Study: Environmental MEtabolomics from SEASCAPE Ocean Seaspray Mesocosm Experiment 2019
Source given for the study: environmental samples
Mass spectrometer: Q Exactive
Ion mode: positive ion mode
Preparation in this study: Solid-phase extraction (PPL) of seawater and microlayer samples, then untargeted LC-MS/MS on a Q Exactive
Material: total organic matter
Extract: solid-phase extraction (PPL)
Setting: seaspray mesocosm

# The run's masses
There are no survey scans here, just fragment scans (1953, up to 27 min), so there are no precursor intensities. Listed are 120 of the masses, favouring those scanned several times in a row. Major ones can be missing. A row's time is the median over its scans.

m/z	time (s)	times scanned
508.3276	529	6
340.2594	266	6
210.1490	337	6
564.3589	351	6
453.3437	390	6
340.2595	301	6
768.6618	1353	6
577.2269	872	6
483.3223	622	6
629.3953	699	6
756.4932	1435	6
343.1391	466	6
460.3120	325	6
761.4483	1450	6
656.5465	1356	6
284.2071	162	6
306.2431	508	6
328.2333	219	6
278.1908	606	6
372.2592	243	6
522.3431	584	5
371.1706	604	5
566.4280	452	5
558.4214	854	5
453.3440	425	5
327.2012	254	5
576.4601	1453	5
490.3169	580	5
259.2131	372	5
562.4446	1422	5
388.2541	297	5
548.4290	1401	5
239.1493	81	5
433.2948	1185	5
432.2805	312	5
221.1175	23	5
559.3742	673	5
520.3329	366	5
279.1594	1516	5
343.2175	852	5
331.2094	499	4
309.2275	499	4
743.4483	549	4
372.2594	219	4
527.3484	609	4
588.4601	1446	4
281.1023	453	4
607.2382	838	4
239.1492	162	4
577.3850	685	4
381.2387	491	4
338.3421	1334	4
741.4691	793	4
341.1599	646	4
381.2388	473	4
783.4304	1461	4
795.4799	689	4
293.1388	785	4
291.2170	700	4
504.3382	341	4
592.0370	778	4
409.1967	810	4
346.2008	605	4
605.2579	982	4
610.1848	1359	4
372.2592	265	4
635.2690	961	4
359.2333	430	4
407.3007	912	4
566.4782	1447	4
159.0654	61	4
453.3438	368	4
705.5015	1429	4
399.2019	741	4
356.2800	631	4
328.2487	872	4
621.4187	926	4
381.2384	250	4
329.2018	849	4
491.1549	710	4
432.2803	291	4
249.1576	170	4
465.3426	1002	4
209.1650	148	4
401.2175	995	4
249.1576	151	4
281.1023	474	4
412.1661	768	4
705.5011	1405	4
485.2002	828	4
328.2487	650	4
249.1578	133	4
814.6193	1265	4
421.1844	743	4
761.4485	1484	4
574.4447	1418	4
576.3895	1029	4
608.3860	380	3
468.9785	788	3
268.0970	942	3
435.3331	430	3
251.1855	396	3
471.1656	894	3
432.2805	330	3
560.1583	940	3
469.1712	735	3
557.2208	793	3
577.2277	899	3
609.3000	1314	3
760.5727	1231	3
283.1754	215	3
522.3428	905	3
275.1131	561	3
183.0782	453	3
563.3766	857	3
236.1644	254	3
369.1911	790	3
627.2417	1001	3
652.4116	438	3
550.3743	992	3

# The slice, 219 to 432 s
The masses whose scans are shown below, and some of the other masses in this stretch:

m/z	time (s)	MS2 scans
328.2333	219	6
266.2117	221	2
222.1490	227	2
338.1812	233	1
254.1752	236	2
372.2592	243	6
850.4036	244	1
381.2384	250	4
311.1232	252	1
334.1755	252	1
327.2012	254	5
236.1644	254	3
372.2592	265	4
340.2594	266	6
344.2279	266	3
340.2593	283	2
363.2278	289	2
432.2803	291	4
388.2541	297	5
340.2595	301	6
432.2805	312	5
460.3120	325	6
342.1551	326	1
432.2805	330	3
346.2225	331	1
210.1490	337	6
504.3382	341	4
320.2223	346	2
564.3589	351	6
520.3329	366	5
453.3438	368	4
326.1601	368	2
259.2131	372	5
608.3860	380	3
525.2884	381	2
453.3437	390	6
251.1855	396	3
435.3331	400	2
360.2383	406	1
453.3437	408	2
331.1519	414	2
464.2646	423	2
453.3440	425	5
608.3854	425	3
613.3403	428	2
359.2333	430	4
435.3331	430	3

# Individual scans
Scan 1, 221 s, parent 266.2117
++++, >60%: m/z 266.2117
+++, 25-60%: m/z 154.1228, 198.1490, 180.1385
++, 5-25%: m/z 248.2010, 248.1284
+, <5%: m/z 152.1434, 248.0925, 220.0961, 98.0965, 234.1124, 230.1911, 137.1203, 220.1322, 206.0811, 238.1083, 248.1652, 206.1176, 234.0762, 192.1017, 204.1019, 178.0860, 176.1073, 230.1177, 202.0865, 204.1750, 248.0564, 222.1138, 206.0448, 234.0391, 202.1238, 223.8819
The ion is C16H28NO2+. Estimated probability 0.99.
Peak formulas, by exact mass:
- 98.0965 C6H12N+
- 152.1434 C10H18N+
- 154.1228 C9H16NO+
- 180.1385 C11H18NO+ (loss of C5H10O)
- 198.1490 C11H20NO2+ (loss of C5H8)
- 230.1911 C16H24N+ (loss of 2 H2O)
- 248.2010 C16H26NO+ (loss of H2O)
- 266.2117 precursor

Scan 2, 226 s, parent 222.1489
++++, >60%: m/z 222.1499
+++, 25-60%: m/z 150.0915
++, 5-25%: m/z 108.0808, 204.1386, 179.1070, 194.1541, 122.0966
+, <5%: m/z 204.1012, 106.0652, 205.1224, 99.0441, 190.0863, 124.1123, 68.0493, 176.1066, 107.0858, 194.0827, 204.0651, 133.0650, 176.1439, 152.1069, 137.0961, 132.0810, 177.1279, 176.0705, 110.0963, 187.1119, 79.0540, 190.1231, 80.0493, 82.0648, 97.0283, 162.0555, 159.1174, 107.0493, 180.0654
The ion is C13H20NO2+. Estimated probability 1.00.
Peak formulas, by exact mass:
- 68.0493 C4H6N+
- 99.0441 C5H7O2+
- 106.0652 C7H8N+
- 107.0858 C8H11+
- 108.0808 C7H10N+
- 110.0963 C7H12N+
- 122.0966 C8H12N+
- 124.1123 C8H14N+ (loss of C5H6O2)
- 132.0810 C9H10N+ (loss of C4H10O2)
- 133.0650 C9H9O+ (loss of C4H11NO)
- 137.0961 C9H13O+ (loss of C4H7NO)
- 150.0915 C9H12NO+ (loss of C4H8O)
- 152.1069 C9H14NO+ (loss of C4H6O)
- 176.1066 C11H14NO+ (loss of C2H6O)
- 176.1439 C12H18N+ (loss of CH2O2)
- 177.1279 C12H17O+ (loss of CH3NO)
- 179.1070 C11H15O2+ (loss of C2H5N)
- 194.1541 C12H20NO+ (loss of CO)
- 204.1386 C13H18NO+ (loss of H2O)
- 205.1224 C13H17O2+ (loss of NH3)
- 222.1499 precursor

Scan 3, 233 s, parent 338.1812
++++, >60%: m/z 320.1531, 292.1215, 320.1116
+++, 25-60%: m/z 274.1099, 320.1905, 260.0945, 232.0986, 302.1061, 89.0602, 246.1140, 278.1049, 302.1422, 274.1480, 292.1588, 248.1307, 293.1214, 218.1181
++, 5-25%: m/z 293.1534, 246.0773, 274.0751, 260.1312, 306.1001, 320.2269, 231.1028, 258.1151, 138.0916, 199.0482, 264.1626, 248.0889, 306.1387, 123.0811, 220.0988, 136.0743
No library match. No formula scored well. Low-mass fragments fit 138.0916 C8H12NO+, 123.0811 C8H11O+, 89.0602 C4H9O2+. Often a marker: 89.0602 (polyethylene glycol unit); isomers are possible.

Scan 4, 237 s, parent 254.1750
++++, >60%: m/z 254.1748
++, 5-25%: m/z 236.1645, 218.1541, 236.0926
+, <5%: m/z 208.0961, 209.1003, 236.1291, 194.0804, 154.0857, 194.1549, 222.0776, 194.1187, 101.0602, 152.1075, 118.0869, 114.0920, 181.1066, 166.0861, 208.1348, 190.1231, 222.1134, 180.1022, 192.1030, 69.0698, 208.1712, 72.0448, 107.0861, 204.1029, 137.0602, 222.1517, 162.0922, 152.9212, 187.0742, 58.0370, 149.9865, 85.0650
The ion is C14H24NO3+. Estimated probability 0.99.
Peak formulas, by exact mass:
- 69.0698 C5H9+
- 72.0448 C3H6NO+
- 101.0602 C5H9O2+
- 107.0861 C8H11+
- 114.0920 C6H12NO+
- 118.0869 C5H12NO2+
- 137.0602 C8H9O2+
- 152.1075 C9H14NO+
- 154.0857 C8H12NO2+
- 166.0861 C9H12NO2+ (loss of C5H12O)
- 180.1022 C10H14NO2+ (loss of C4H10O)
- 190.1231 C12H16NO+
- 194.1549 C12H20NO+ (loss of C2H4O2)
- 218.1541 C14H20NO+ (loss of 2 H2O)
- 236.1645 C14H22NO2+ (loss of H2O)
- 254.1748 precursor

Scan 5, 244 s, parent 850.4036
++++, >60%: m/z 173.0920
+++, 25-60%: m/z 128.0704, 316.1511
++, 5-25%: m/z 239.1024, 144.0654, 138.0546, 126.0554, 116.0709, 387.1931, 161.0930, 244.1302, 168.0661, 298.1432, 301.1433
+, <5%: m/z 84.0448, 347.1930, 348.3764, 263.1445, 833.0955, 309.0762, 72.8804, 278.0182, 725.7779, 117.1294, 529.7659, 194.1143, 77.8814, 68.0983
The ion is C35H60N7O17+. Estimated probability 0.93. Class: Carboxylic acids and derivatives.
Peak formulas, by exact mass:
- 116.0709 C5H10NO2+
- 126.0554 C6H8NO2+
- 128.0704 C6H10NO2+
- 138.0546 C7H8NO2+
- 144.0654 C6H10NO3+
- 161.0930 C6H13N2O3+
- 168.0661 C8H10NO3+
- 173.0920 C7H13N2O3+
- 239.1024 C11H15N2O4+
- 298.1432 C18H20NO3+
- 301.1433 C18H21O4+
- 387.1931 C22H23N6O+

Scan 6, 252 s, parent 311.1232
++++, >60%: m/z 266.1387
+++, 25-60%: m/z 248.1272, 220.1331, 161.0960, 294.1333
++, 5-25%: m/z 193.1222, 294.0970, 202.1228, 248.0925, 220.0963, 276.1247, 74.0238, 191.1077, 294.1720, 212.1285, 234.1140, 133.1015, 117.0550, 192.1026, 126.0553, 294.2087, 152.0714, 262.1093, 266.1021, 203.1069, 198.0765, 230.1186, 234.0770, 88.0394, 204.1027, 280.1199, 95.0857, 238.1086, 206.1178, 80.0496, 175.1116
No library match. No formula scored well. Neutral losses: NH3 to 294.0970, CH3NO to 266.1021. Low-mass fragments fit 133.1015 C10H13+, 126.0553 C6H8NO2+, 117.0550 C5H9O3+, 95.0857 C7H11+, 88.0394 C3H6NO2+, 80.0496 C5H6N+, 74.0238 C2H4NO2+.

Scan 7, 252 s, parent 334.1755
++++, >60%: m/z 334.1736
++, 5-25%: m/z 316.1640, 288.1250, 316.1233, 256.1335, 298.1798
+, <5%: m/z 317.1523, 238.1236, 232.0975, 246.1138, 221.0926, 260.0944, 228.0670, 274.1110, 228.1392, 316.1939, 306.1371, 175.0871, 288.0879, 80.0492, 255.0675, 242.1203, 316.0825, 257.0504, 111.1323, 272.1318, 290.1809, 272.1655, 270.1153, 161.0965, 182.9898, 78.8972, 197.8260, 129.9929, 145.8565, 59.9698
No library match. No formula scored well. Neutral losses: H2O to 316.1640. Low-mass fragments fit 80.0492 C5H6N+.

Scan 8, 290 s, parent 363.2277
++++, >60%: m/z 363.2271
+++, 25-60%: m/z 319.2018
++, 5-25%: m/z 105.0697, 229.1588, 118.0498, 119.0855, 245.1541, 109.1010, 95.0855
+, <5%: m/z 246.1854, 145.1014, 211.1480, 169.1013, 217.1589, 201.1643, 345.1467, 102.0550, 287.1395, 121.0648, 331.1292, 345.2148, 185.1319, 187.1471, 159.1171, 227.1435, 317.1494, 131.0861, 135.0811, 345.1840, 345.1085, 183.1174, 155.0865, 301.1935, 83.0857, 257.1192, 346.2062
Best ion formula, uncertain: C20H31N2O4+. Estimated probability 0.79.
Peak formulas, by exact mass:
- 95.0855 C7H11+
- 102.0550 C4H8NO2+
- 105.0697 C8H9+
- 109.1010 C8H13+
- 118.0498 C4H8NO3+
- 119.0855 C9H11+
- 121.0648 C8H9O+
- 145.1014 C11H13+
- 169.1013 C13H13+
- 185.1319 C14H17+
- 201.1643 C15H21+
- 211.1480 C16H19+
- 217.1589 C15H21O+
- 229.1588 C16H21O+
- 245.1541 C16H21O2+
- 246.1854 C16H24NO+
- 319.2018 C18H27N2O3+ (loss of C2H4O)
- 363.2271 precursor

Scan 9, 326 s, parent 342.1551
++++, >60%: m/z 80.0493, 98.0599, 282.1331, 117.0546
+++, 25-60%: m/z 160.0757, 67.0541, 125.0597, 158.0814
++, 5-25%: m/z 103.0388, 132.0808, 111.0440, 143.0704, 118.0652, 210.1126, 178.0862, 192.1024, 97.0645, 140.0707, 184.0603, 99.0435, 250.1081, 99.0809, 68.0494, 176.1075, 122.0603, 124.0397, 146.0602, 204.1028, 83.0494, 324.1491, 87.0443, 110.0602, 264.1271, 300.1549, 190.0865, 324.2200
The ion is C16H24NO7+. Estimated probability 0.99.
Peak formulas, by exact mass:
- 67.0541 C5H7+
- 68.0494 C4H6N+
- 80.0493 C5H6N+
- 83.0494 C5H7O+
- 87.0443 C4H7O2+
- 97.0645 C6H9O+
- 98.0599 C5H8NO+
- 99.0435 C5H7O2+
- 99.0809 C6H11O+
- 103.0388 C4H7O3+
- 110.0602 C6H8NO+
- 111.0440 C6H7O2+
- 117.0546 C5H9O3+
- 118.0652 C8H8N+
- 122.0603 C7H8NO+
- 124.0397 C6H6NO2+
- 125.0597 C7H9O2+
- 132.0808 C9H10N+
- 140.0707 C7H10NO2+
- 143.0704 C7H11O3+
- 146.0602 C9H8NO+
- 158.0814 C7H12NO3+
- 160.0757 C10H10NO+
- 176.1075 C11H14NO+
- 178.0862 C10H12NO2+
- 184.0603 C8H10NO4+
- 190.0865 C11H12NO2+
- 192.1024 C11H14NO2+
- 204.1028 C12H14NO2+
- 210.1126 C11H16NO3+
- 250.1081 C13H16NO4+ (loss of C3H8O3)
- 282.1331 C14H20NO5+ (loss of C2H4O2)

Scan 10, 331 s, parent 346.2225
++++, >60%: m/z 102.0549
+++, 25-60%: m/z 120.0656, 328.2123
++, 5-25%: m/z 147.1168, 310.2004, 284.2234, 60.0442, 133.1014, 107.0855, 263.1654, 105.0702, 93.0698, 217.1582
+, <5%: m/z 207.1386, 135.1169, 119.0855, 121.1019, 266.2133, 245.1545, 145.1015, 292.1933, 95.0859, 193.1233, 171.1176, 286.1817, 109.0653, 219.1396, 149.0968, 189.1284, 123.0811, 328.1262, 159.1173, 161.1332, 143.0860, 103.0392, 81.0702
Likely formula C17H31NO6 ([M+H]+, ion C17H32NO6+). Estimated probability 0.74.
Peak formulas, by exact mass:
- 60.0442 C2H6NO+
- 93.0698 C7H9+
- 95.0859 C7H11+
- 102.0549 C4H8NO2+
- 105.0702 C8H9+
- 107.0855 C8H11+
- 119.0855 C9H11+
- 120.0656 C4H10NO3+
- 121.1019 C9H13+
- 133.1014 C10H13+
- 135.1169 C10H15+
- 145.1015 C11H13+
- 147.1168 C11H15+
- 171.1176 C13H15+
- 217.1582 C15H21O+
- 245.1545 C16H21O2+
- 310.2004 C17H28NO4+ (loss of 2 H2O)
- 328.2123 C17H30NO5+ (loss of H2O)

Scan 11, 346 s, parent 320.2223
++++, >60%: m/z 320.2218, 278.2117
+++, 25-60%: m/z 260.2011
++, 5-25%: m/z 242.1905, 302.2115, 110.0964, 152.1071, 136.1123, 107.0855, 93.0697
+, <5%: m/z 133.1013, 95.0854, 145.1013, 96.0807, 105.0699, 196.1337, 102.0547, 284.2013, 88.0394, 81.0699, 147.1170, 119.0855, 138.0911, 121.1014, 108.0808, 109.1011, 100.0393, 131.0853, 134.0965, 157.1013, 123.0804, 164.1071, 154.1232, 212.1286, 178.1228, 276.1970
The ion is C19H30NO3+. Estimated probability 1.00.
Peak formulas, by exact mass:
- 93.0697 C7H9+
- 95.0854 C7H11+
- 96.0807 C6H10N+
- 102.0547 C4H8NO2+
- 105.0699 C8H9+
- 107.0855 C8H11+
- 110.0964 C7H12N+
- 133.1013 C10H13+
- 136.1123 C9H14N+
- 145.1013 C11H13+
- 152.1071 C9H14NO+
- 196.1337 C11H18NO2+
- 242.1905 C17H24N+ (loss of C2H6O3)
- 260.2011 C17H26NO+ (loss of C2H4O2)
- 278.2117 C17H28NO2+ (loss of C2H2O)
- 284.2013 C19H26NO+ (loss of 2 H2O)
- 302.2115 C19H28NO2+ (loss of H2O)
- 320.2218 precursor

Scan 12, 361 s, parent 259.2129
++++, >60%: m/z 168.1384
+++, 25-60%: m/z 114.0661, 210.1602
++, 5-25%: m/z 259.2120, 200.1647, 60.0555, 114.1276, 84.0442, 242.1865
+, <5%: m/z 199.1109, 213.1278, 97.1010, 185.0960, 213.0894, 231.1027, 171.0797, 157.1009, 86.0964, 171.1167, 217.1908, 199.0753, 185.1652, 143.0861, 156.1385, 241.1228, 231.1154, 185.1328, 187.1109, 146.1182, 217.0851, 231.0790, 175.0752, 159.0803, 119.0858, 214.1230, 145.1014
Likely formula C12H26N4O2 ([M+H]+, ion C12H27N4O2+). Estimated probability 0.79.
Peak formulas, by exact mass:
- 84.0442 C4H6NO+
- 114.0661 C4H8N3O+
- 114.1276 C7H16N+
- 168.1384 C10H18NO+ (loss of C2H9N3O)
- 200.1647 C11H22NO2+ (loss of CH5N3)
- 210.1602 C11H20N3O+
- 242.1865 C12H24N3O2+ (loss of NH3)
- 259.2120 precursor

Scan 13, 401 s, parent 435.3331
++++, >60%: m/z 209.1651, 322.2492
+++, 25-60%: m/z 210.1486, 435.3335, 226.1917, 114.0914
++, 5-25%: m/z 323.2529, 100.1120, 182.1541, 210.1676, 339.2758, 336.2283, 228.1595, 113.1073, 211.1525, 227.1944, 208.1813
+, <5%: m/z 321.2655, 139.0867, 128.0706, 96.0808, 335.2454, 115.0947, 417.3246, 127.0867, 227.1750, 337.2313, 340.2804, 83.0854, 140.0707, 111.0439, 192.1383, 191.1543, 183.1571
Best ion formula, uncertain: C24H43N4O3+. Estimated probability 0.57.
Peak formulas, by exact mass:
- 100.1120 C6H14N+
- 113.1073 C6H13N2+
- 114.0914 C6H12NO+
- 128.0706 C6H10NO2+
- 139.0867 C7H11N2O+
- 182.1541 C11H20NO+
- 208.1813 C12H22N3+
- 209.1651 C12H21N2O+
- 210.1486 C12H20NO2+
- 226.1917 C12H24N3O+
- 228.1595 C12H22NO3+
- 321.2655 C18H33N4O+
- 322.2492 C18H32N3O2+
- 336.2283 C18H30N3O3+ (loss of C6H13N)
- 339.2758 C18H35N4O2+ (loss of C6H8O)
- 435.3335 precursor

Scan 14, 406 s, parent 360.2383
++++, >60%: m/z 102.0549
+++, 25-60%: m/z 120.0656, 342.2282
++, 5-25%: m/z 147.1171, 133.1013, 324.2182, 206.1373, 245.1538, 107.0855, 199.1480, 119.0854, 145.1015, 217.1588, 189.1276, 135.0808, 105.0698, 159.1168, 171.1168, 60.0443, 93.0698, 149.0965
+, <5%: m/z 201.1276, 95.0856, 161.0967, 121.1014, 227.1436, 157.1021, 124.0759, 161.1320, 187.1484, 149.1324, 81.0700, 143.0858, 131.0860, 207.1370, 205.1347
Likely formula C18H33NO6 ([M+H]+, ion C18H34NO6+). Estimated probability 0.95.
Peak formulas, by exact mass:
- 60.0443 C2H6NO+
- 93.0698 C7H9+
- 95.0856 C7H11+
- 102.0549 C4H8NO2+
- 105.0698 C8H9+
- 107.0855 C8H11+
- 119.0854 C9H11+
- 120.0656 C4H10NO3+
- 121.1014 C9H13+
- 124.0759 C7H10NO+
- 133.1013 C10H13+
- 135.0808 C9H11O+
- 145.1015 C11H13+
- 147.1171 C11H15+
- 149.0965 C10H13O+
- 157.1021 C12H13+
- 159.1168 C12H15+
- 161.0967 C11H13O+
- 161.1320 C12H17+
- 171.1168 C13H15+
- 187.1484 C14H19+
- 189.1276 C13H17O+
- 199.1480 C15H19+
- 217.1588 C15H21O+
- 227.1436 C16H19O+
- 245.1538 C16H21O2+
- 324.2182 C18H30NO4+ (loss of 2 H2O)
- 342.2282 C18H32NO5+ (loss of H2O)

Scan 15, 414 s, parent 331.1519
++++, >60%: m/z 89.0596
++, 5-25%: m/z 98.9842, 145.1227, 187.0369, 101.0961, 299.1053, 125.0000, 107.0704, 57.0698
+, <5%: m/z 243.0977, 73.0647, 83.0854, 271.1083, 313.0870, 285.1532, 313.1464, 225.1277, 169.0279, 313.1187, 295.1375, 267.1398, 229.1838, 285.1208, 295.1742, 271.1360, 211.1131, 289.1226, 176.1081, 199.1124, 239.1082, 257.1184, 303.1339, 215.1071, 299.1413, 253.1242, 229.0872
Likely formula C12H27O8P ([M+H]+, ion C12H28O8P+). Estimated probability 0.96. Class: Organic phosphoric acids and derivatives.
Candidates for C12H27O8P [M+H]+, with the chance of each:
- CCCCOCCOCCOP(=O)(O)OCCOCCO (in silico): 0.19
- CCCCOCCOCCOCCOCCOP(=O)(O)O: 0.03
- something else: 0.78
Peak formulas, by exact mass:
- 57.0698 C4H9+
- 73.0647 C4H9O+
- 83.0854 C6H11+
- 89.0596 C4H9O2+
- 98.9842 H4O4P+
- 101.0961 C6H13O+
- 107.0704 C4H11O3+
- 125.0000 C2H6O4P+
- 145.1227 C8H17O2+
- 187.0369 C4H12O6P+

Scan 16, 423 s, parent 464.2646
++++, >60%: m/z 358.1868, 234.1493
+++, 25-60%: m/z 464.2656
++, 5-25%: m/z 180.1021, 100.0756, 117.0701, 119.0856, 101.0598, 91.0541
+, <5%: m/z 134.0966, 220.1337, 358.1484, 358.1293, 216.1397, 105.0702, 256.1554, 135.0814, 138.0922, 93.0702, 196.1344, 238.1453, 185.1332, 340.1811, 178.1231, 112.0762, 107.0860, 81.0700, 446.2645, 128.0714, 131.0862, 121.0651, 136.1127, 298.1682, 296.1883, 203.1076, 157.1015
The ion is C25H38NO7+. Estimated probability 0.93.
Peak formulas, by exact mass:
- 91.0541 C7H7+
- 100.0756 C5H10NO+
- 101.0598 C5H9O2+
- 117.0701 C9H9+
- 119.0856 C9H11+
- 134.0966 C9H12N+
- 180.1021 C10H14NO2+
- 234.1493 C14H20NO2+
- 358.1868 C17H28NO7+
- 464.2656 precursor

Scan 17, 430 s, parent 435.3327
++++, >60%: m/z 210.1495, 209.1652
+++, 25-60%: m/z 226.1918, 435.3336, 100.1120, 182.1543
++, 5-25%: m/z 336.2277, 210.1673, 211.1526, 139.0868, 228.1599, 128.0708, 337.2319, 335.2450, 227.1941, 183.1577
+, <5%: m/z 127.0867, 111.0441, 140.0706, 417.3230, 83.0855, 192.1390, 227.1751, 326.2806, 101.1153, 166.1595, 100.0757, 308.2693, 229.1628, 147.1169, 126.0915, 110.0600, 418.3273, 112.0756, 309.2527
Likely formula C24H42N4O3 ([M+H]+, ion C24H43N4O3+). Estimated probability 0.75.
Peak formulas, by exact mass:
- 100.1120 C6H14N+
- 111.0441 C6H7O2+
- 127.0867 C6H11N2O+
- 128.0708 C6H10NO2+
- 139.0868 C7H11N2O+
- 182.1543 C11H20NO+
- 209.1652 C12H21N2O+
- 210.1495 C12H20NO2+
- 226.1918 C12H24N3O+
- 228.1599 C12H22NO3+
- 335.2450 C18H31N4O2+
- 336.2277 C18H30N3O3+ (loss of C6H13N)
- 435.3336 precursor

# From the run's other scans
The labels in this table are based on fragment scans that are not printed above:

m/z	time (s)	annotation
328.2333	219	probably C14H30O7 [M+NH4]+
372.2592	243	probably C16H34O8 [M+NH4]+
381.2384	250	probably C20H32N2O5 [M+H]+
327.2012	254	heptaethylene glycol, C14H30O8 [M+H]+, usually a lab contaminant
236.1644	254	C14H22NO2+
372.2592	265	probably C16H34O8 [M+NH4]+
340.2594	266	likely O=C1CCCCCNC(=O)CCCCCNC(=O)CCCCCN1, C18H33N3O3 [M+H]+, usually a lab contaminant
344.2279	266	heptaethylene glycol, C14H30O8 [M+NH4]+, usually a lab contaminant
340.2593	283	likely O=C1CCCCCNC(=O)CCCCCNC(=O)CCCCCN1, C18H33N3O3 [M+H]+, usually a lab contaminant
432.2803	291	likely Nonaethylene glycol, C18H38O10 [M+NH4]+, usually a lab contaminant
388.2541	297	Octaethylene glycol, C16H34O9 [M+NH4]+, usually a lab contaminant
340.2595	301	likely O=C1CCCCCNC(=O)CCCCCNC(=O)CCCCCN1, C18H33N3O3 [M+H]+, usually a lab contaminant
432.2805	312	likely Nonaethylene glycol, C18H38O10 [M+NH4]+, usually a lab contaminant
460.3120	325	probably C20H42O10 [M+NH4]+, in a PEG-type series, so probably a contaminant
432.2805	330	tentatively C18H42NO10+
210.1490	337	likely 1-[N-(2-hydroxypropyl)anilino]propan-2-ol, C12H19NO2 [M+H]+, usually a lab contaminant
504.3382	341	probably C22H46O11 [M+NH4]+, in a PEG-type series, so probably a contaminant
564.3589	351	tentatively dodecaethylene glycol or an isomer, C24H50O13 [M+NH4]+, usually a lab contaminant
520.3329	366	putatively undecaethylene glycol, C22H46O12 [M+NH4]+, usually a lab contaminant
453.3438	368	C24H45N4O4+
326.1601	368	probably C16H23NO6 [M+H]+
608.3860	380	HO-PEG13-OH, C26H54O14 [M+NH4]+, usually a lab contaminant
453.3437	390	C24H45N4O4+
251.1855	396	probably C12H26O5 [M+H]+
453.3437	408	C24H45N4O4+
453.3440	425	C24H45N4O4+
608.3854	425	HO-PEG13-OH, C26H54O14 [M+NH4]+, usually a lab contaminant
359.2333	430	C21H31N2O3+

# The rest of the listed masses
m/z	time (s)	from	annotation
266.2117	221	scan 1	C16H28NO2+
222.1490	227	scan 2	C13H20NO2+
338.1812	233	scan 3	no label
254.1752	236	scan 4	C14H24NO3+
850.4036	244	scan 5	C35H60N7O17+
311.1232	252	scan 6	no label
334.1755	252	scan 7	no label
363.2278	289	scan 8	tentatively C20H31N2O4+
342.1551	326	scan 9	C16H24NO7+
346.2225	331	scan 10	probably C17H31NO6 [M+H]+
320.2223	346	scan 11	C19H30NO3+
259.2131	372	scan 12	probably C12H26N4O2 [M+H]+
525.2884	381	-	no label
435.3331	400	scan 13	tentatively C24H43N4O3+
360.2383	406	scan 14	probably C18H33NO6 [M+H]+
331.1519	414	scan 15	probably C12H27O8P [M+H]+
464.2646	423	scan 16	C25H38NO7+
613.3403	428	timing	probably [M+Na]+ of the molecule that gives 608.3854 (HO-PEG13-OH), usually a lab contaminant
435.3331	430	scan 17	probably C24H42N4O3 [M+H]+

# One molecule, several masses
- At 425 s, 2 masses probably come from one molecule, HO-PEG13-OH (C26H54O14), usually a lab contaminant: 608.3854 [M+NH4]+ and 613.3403 [M+Na]+.